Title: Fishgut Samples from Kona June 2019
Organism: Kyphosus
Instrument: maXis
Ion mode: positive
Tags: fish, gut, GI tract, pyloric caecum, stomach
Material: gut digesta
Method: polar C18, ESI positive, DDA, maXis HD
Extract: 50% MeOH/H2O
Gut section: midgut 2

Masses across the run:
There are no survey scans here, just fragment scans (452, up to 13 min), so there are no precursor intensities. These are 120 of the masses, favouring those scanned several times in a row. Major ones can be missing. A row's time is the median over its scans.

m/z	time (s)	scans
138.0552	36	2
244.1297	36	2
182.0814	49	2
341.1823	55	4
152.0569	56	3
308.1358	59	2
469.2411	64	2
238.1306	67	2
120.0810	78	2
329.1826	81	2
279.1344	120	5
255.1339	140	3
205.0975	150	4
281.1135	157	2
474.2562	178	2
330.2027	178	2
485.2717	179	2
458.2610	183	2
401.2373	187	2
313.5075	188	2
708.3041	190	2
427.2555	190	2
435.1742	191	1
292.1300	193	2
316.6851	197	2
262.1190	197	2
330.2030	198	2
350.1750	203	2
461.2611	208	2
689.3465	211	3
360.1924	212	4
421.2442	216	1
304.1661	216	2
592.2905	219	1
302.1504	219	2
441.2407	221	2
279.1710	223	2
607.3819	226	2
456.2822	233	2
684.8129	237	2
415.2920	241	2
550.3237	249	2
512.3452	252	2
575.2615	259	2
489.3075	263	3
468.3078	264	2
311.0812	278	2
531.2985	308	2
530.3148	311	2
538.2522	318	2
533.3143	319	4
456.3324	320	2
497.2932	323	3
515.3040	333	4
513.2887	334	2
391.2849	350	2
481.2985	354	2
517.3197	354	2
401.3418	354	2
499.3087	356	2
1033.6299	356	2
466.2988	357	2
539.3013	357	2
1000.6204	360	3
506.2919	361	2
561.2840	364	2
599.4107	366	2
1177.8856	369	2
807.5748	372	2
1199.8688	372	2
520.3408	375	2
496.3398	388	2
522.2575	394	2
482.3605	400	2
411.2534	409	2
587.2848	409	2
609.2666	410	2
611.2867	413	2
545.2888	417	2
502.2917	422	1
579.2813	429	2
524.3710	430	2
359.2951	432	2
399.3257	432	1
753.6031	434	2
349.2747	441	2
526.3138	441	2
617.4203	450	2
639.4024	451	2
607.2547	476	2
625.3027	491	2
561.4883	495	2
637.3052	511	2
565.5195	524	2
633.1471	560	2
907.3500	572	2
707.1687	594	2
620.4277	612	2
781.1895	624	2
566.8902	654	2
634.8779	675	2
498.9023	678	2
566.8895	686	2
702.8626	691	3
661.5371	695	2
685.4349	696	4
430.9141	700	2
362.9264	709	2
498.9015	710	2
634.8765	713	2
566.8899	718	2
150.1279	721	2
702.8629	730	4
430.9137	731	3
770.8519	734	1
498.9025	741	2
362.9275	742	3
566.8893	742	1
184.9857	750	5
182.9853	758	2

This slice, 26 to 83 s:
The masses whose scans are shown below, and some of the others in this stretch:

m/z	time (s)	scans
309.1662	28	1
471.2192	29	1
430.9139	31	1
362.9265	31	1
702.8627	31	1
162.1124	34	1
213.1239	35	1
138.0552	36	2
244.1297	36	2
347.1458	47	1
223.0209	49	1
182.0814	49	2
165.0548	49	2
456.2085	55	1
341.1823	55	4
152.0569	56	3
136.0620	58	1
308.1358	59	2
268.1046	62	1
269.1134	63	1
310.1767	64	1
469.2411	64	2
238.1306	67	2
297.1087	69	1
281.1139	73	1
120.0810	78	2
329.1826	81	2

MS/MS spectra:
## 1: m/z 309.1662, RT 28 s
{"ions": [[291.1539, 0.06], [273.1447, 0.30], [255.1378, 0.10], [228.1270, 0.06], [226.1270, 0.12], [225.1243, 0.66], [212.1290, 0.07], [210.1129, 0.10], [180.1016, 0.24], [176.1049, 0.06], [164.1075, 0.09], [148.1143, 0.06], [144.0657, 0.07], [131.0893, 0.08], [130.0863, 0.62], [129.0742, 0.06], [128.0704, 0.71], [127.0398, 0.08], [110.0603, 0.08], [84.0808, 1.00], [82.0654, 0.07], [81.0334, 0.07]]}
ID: Level 3: C12H24N2O7 | [M+H]+ | fructosyl-lysine or isomer | NC(CCCCNCC(=O)C(O)C(O)C(O)CO)C(=O)O.
Fragment ions:
81.0334 C5H5O+
82.0654 C5H8N+
84.0808 C5H10N+
110.0603 C6H8NO+
127.0398 C6H7O3+
128.0704 C6H10NO2+
130.0863 C6H12NO2+
144.0657 C6H10NO3+
164.1075 C10H14NO+
180.1016 C10H14NO2+
210.1129 C11H16NO3+
212.1290 C11H18NO3+
225.1243 C11H17N2O3+
273.1447 C12H21N2O5+

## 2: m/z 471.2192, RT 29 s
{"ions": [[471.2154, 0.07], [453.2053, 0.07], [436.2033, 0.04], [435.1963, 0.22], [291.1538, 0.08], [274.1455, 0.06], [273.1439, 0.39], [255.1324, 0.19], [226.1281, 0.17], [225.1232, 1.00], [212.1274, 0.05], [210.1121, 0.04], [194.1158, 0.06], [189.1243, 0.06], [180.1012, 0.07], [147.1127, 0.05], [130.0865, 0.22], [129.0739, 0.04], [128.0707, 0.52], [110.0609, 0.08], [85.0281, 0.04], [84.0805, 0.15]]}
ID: Composition C18H35N2O12+; not identified further. Estimated probability 0.98.
Fragment ions:
84.0805 C5H10N+
110.0609 C6H8NO+
128.0707 C6H10NO2+
130.0865 C6H12NO2+
147.1127 C6H15N2O2+
180.1012 C10H14NO2+
189.1243 C8H17N2O3+
210.1121 C11H16NO3+
212.1274 C11H18NO3+
225.1232 C11H17N2O3+
273.1439 C12H21N2O5+
435.1963 C18H31N2O10+
471.2154 C18H35N2O12+ precursor

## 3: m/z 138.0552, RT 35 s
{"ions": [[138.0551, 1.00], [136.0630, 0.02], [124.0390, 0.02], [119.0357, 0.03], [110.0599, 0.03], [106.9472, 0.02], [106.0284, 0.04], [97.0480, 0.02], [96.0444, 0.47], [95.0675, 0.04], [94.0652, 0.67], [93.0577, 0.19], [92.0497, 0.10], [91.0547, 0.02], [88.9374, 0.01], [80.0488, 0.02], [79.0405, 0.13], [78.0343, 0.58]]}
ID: Level 3: C7H7NO2 | [M+H]+ | Homarine or isomer | C[n+]1ccccc1C(=O)[O-].
Fragment ions:
78.0343 C5H4N+
80.0488 C5H6N+
92.0497 C6H6N+
93.0577 C6H7N+•
94.0652 C6H8N+
138.0551 C7H8NO2+ precursor

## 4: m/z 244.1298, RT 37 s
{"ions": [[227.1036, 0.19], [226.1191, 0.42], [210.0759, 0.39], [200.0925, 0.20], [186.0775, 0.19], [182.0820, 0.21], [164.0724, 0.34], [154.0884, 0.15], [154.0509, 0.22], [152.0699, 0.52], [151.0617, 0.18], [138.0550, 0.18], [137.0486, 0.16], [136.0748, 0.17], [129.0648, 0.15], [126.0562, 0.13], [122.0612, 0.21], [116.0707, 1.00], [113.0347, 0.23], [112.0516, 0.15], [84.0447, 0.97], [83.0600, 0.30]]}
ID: Best ion formula, uncertain: C10H18N3O4+. Estimated probability 0.83.
Fragment ions:
83.0600 C4H7N2+
84.0447 C4H6NO+
113.0347 C4H5N2O2+
116.0707 C5H10NO2+
138.0550 C7H8NO2+
152.0699 C8H10NO2+
154.0509 C7H8NO3+
182.0820 C9H12NO3+
200.0925 C9H14NO4+
226.1191 C10H16N3O3+
227.1036 C10H15N2O4+

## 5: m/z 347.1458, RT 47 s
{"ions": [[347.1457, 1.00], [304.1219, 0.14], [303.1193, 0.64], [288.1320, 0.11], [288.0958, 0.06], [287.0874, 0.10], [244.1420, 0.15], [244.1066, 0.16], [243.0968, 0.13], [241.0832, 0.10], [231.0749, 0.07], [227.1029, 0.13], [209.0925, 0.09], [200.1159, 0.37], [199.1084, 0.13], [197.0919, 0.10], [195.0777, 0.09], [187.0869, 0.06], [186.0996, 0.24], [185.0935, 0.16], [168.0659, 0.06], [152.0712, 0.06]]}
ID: Level 3: C14H22N2O8 | [M+H]+ | Porphyra-334 or isomer | COC1=C(NC(C(=O)O)C(C)O)CC(O)(CO)CC1=NCC(=O)O.
Fragment ions:
187.0869 C11H11N2O+
197.0919 C9H13N2O3+
199.1084 C9H15N2O3+
209.0925 C10H13N2O3+
227.1029 C10H15N2O4+
241.0832 C10H13N2O5+
243.0968 C10H15N2O5+
244.1066 C10H16N2O5+•
287.0874 C11H15N2O7+
288.1320 C12H20N2O6+•
303.1193 C12H19N2O7+
347.1457 C14H23N2O8+ precursor

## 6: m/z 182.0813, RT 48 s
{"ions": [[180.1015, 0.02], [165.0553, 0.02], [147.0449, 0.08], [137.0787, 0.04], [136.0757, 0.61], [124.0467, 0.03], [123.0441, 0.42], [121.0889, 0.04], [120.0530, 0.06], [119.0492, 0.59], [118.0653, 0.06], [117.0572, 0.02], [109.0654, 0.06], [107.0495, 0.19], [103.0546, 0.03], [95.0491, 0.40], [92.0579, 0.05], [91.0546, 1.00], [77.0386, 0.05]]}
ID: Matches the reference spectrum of Tyrosine. Formula C9H11NO3, ion [M+H]+, structure NC(Cc1ccc(O)cc1)C(=O)O. Isomers are not excluded.
Fragment ions:
77.0386 C6H5+ phenyl
91.0546 C7H7+ benzyl/tropylium
95.0491 C6H7O+ (piece *c1ccc(O)cc1)
103.0546 C8H7+
107.0495 C7H7O+ hydroxybenzyl
109.0654 C7H9O+ (piece *Cc1ccc(O)cc1)
118.0653 C8H8N+
119.0492 C8H7O+
123.0441 C7H7O2+
136.0757 C8H10NO+ tyrosine immonium
147.0449 C9H7O2+
165.0553 C9H9O3+

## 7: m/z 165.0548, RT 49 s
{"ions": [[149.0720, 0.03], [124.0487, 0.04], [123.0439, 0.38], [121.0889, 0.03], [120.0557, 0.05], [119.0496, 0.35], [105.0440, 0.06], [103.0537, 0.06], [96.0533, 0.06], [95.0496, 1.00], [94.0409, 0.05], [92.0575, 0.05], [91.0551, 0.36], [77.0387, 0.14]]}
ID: Elutes with scan 6, and together they fit one molecule, C9H11NO3, as [M+H]+ there and [M+H-NH3]+ here. That would make the ion C9H9O3+.
Fragment ions:
77.0387 C6H5+
91.0551 C7H7+
95.0496 C6H7O+
103.0537 C8H7+
119.0496 C8H7O+
123.0439 C7H7O2+

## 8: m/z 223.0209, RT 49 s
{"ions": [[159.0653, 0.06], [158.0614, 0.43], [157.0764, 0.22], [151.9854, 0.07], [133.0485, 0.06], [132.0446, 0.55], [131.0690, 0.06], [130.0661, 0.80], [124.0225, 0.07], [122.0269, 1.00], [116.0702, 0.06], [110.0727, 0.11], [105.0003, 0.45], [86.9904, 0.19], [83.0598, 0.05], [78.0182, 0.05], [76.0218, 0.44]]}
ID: Not annotated.

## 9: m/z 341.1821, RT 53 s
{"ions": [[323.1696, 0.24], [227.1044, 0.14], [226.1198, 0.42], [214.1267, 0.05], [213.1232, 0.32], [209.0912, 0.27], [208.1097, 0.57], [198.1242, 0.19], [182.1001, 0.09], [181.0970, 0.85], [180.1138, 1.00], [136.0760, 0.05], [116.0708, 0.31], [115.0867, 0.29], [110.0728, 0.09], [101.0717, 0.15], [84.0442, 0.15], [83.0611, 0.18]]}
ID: [M+H]+ of C15H24N4O5; probably Pro-Gln-Pro, NC(=O)CCC(NC(=O)C1CCCN1)C(=O)N1CCCC1C(=O)O or a near isomer. Estimated probability 0.74.
Fragment ions:
83.0611 C4H7N2+
84.0442 C4H6NO+
101.0717 C4H9N2O+
115.0867 C5H11N2O+
116.0708 C5H10NO2+
136.0760 C8H10NO+
180.1138 C9H14N3O+
181.0970 C9H13N2O2+
198.1242 C9H16N3O2+
208.1097 C12H16O3+•
213.1232 C10H17N2O3+

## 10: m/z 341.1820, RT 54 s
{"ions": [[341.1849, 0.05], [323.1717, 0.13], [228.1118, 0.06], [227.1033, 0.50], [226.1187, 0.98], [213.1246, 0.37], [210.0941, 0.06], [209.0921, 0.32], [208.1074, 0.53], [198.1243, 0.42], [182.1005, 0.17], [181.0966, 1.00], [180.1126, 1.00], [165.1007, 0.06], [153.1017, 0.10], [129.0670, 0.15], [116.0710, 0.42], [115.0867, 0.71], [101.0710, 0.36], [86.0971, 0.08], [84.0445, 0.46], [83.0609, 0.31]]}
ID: [M+H]+ of C15H24N4O5; probably Pro-Gln-Pro, NC(=O)CCC(NC(=O)C1CCCN1)C(=O)N1CCCC1C(=O)O or a near isomer. Estimated probability 0.76.
Fragment ions:
83.0609 C4H7N2+
84.0445 C4H6NO+
86.0971 C5H12N+
101.0710 C4H9N2O+
115.0867 C5H11N2O+
116.0710 C5H10NO2+
153.1017 C8H13N2O+
180.1126 C9H14N3O+
181.0966 C9H13N2O2+
198.1243 C9H16N3O2+
208.1074 C10H14N3O2+
209.0921 C10H13N2O3+
226.1187 C10H16N3O3+
227.1033 C10H15N2O4+
323.1717 C15H23N4O4+
341.1849 C15H25N4O5+ precursor

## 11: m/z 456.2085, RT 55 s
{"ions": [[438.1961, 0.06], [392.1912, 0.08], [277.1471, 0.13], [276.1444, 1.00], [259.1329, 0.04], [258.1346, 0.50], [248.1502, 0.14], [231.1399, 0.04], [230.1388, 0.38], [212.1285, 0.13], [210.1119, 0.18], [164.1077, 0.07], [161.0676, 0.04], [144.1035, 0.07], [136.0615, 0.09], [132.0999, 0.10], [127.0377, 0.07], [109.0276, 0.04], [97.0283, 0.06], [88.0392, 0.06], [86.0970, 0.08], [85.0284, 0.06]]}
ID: Ion C18H34NO12+, likely [M+H]+ of C18H33NO12; structure open. Estimated probability 0.98.
Chance of each structure for C18H33NO12 [M+H]+:
CC(C)CC(NCC1(O)OCC(O)C(OC2OC(CO)C(O)C(O)C2O)C1O)C(=O)O 23%
CC(C)CC(NCC1(O)OC(CO)C(OC2OC(CO)C(O)C(O)C2O)C1O)C(=O)O 13%
none of these 64%
Fragment ions:
85.0284 C4H5O2+
86.0970 C5H12N+
88.0392 C3H6NO2+
97.0283 C5H5O2+
109.0276 C6H5O2+
136.0615 C4H10NO4+
164.1077 C10H14NO+
210.1119 C11H16NO3+
212.1285 C11H18NO3+
230.1388 C11H20NO4+
248.1502 C11H22NO5+
258.1346 C12H20NO5+
259.1329 C16H19O3+
276.1444 C12H22NO6+
392.1912 C17H30NO9+
438.1961 C18H32NO11+

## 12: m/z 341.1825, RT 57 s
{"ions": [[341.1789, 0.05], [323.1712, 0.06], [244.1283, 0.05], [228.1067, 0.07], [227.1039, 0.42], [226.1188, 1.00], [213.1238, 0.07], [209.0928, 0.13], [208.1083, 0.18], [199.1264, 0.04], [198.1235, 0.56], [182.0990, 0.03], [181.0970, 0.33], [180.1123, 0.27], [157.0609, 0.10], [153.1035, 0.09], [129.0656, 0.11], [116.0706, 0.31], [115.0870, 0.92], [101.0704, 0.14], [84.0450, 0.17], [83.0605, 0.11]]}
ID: [M+H]+ of C15H24N4O5; probably Pro-Gln-Pro, NC(=O)CCC(NC(=O)C1CCCN1)C(=O)N1CCCC1C(=O)O or a near isomer. Estimated probability 0.77.
Fragment ions:
83.0605 C4H7N2+
84.0450 C4H6NO+
101.0704 C4H9N2O+
115.0870 C5H11N2O+
116.0706 C5H10NO2+
129.0656 C5H9N2O2+
157.0609 C6H9N2O3+
180.1123 C9H14N3O+
181.0970 C9H13N2O2+
198.1235 C9H16N3O2+
208.1083 C10H14N3O2+
209.0928 C10H13N2O3+
213.1238 C10H17N2O3+
226.1188 C10H16N3O3+
323.1712 C15H23N4O4+
341.1789 C15H25N4O5+ precursor

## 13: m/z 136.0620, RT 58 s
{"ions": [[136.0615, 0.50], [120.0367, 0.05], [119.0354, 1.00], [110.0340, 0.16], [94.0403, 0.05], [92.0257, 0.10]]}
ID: Composition C5H6N5+; not identified further. Estimated probability 1.00.
Fragment ions:
94.0403 C4H4N3+
119.0354 C5H3N4+
136.0615 C5H6N5+ precursor

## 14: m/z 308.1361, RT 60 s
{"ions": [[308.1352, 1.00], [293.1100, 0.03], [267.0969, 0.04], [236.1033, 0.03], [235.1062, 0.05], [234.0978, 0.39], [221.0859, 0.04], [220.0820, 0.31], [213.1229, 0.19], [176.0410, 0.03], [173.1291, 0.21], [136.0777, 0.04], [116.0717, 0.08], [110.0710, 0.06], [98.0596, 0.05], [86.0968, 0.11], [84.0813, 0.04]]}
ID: By mass alone: 110.0710 C5H8N3+, 86.0968 C5H12N+, 84.0813 C5H10N+. Commonly read as 110.0710 (histidine immonium), 86.0968 (leucine or isoleucine immonium), though other structures fit.

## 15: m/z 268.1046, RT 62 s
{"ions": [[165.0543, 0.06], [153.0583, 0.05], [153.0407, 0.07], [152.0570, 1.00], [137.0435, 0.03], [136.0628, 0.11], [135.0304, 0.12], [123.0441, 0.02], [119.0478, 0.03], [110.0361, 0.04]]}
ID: [M+H]+, C10H13N5O4, N=c1nc(O)c2ncn(C3CC(O)C(CO)O3)c2[nH]1, 2'-Deoxyguanosine [level 2].
Fragment ions:
135.0304 C5H3N4O+
152.0570 C5H6N5O+ (piece *n1cnc2c(O)nc(=N)[nH]c21)
153.0407 C5H5N4O2+

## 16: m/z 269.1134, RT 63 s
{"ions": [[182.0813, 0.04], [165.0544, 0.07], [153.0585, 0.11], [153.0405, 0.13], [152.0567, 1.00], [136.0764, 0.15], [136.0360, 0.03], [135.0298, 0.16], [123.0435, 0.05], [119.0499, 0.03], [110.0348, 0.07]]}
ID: By mass alone: 136.0764 C8H10NO+, 110.0348 C4H4N3O+.

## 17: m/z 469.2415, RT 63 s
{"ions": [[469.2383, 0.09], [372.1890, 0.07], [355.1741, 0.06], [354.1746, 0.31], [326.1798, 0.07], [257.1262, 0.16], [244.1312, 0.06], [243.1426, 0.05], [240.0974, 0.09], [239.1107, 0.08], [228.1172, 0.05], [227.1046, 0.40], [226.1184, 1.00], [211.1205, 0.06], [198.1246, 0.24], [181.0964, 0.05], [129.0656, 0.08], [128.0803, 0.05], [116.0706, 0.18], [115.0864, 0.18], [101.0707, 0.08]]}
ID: Ion C20H33N6O7+, likely [M+H]+ of C20H32N6O7; structure open. Estimated probability 0.98.
Chance of each structure for C20H32N6O7 [M+H]+:
NC(=O)CCC(NC(=O)C1CCCN1)C(=O)NC(CCC(N)=O)C(=O)N1CCCC1C(=O)O (in silico) 16%
none of these 84%
Fragment ions:
101.0707 C4H9N2O+
115.0864 C5H11N2O+
116.0706 C5H10NO2+
129.0656 C5H9N2O2+
198.1246 C9H16N3O2+
226.1184 C10H16N3O3+
227.1046 C11H11N6+
240.0974 C10H14N3O4+
372.1890 C15H26N5O6+
469.2383 C20H33N6O7+ precursor

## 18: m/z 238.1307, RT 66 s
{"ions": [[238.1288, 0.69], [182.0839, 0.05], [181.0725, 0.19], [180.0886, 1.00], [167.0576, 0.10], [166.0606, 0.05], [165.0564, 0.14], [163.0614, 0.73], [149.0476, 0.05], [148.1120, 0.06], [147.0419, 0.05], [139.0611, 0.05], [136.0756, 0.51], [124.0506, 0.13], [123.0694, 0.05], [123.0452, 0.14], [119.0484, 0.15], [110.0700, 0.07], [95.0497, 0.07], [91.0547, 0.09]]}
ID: Ranked ion formulas (unconfirmed): C10H16N5O2+, score 0.12. By mass alone: 148.1120 C10H14N+, 124.0506 C5H6N3O+, 91.0547 C7H7+.

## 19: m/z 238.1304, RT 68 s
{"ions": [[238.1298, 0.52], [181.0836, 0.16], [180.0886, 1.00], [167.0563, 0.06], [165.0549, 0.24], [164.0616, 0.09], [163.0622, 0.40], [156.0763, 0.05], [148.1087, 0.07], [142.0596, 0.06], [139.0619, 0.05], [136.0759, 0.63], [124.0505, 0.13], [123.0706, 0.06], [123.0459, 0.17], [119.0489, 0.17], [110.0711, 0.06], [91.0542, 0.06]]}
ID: Ranked ion formulas (unconfirmed): C10H16N5O2+, score 0.11. By mass alone: 148.1087 C5H14N3O2+, 124.0505 C5H6N3O+, 110.0711 C5H8N3+, 91.0542 C7H7+.

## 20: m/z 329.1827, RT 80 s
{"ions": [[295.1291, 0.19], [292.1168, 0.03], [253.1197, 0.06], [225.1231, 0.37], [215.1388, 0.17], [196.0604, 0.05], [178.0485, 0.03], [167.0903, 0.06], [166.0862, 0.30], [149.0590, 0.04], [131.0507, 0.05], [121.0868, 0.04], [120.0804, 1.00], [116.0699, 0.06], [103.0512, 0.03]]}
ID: Ranked ion formulas (unconfirmed): C14H25N4O5+, score 0.13. By mass alone: 120.0804 C8H10N+. Commonly read as 120.0804 (phenylalanine immonium), though other structures fit.

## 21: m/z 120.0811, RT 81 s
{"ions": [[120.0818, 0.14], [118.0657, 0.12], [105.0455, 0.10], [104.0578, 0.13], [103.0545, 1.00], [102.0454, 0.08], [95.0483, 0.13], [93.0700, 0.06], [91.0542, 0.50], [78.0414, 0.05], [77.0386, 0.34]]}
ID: Composition C8H10N+; not identified further. Estimated probability 1.00.
Fragment ions:
77.0386 C6H5+
91.0542 C7H7+
93.0700 C7H9+
103.0545 C8H7+
120.0818 C8H10N+ precursor

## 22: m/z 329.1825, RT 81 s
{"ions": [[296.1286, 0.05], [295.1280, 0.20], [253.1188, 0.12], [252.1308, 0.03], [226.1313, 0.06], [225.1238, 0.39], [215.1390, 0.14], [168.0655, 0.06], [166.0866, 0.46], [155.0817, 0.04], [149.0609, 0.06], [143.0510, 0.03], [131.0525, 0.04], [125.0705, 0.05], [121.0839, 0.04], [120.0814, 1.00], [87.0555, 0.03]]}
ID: Ranked ion formulas (unconfirmed): C14H25N4O5+, score 0.59. If right, neutral C14H24N4O5, [M+H]+. Under C14H25N4O5+: fragments: 253.1188 C12H17N2O4+, 225.1238 C11H17N2O3+, 215.1390 C10H19N2O3+, 168.0655 C8H10NO3+, 166.0866 C9H12NO2+, 125.0705 C6H9N2O+, 120.0814 C8H10N+.

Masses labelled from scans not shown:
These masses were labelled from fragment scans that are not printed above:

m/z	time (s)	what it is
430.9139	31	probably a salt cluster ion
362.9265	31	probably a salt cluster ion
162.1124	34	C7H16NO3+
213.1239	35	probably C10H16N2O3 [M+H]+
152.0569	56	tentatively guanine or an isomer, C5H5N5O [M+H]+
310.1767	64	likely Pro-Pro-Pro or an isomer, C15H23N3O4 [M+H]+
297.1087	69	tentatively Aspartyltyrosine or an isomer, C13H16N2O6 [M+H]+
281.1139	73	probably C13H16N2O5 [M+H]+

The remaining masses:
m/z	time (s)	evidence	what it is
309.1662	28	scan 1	tentatively fructosyl-lysine or an isomer, C12H24N2O7 [M+H]+
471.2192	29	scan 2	C18H35N2O12+
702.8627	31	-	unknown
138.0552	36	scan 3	tentatively Homarine or an isomer, C7H7NO2 [M+H]+
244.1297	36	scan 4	tentatively C10H18N3O4+
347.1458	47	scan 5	tentatively Porphyra-334 or an isomer, C14H22N2O8 [M+H]+
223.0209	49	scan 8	unknown
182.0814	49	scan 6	putatively Tyrosine, C9H11NO3 [M+H]+
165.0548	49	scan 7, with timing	probably [M+H-NH3]+ of the molecule that gives 182.0814 (putatively Tyrosine)
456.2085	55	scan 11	probably C18H33NO12 [M+H]+
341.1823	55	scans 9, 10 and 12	likely Pro-Gln-Pro or an isomer, C15H24N4O5 [M+H]+
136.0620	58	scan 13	C5H6N5+
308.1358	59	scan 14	unknown
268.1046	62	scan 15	putatively 2'-Deoxyguanosine, C10H13N5O4 [M+H]+
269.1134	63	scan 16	unknown
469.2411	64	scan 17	probably C20H32N6O7 [M+H]+
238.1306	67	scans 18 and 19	unknown
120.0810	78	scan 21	C8H10N+
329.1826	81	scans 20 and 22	unknown

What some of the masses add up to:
- At 49 s, 2 masses probably come from one molecule, putatively Tyrosine (C9H11NO3): 182.0814 [M+H]+ and 165.0548 [M+H-NH3]+.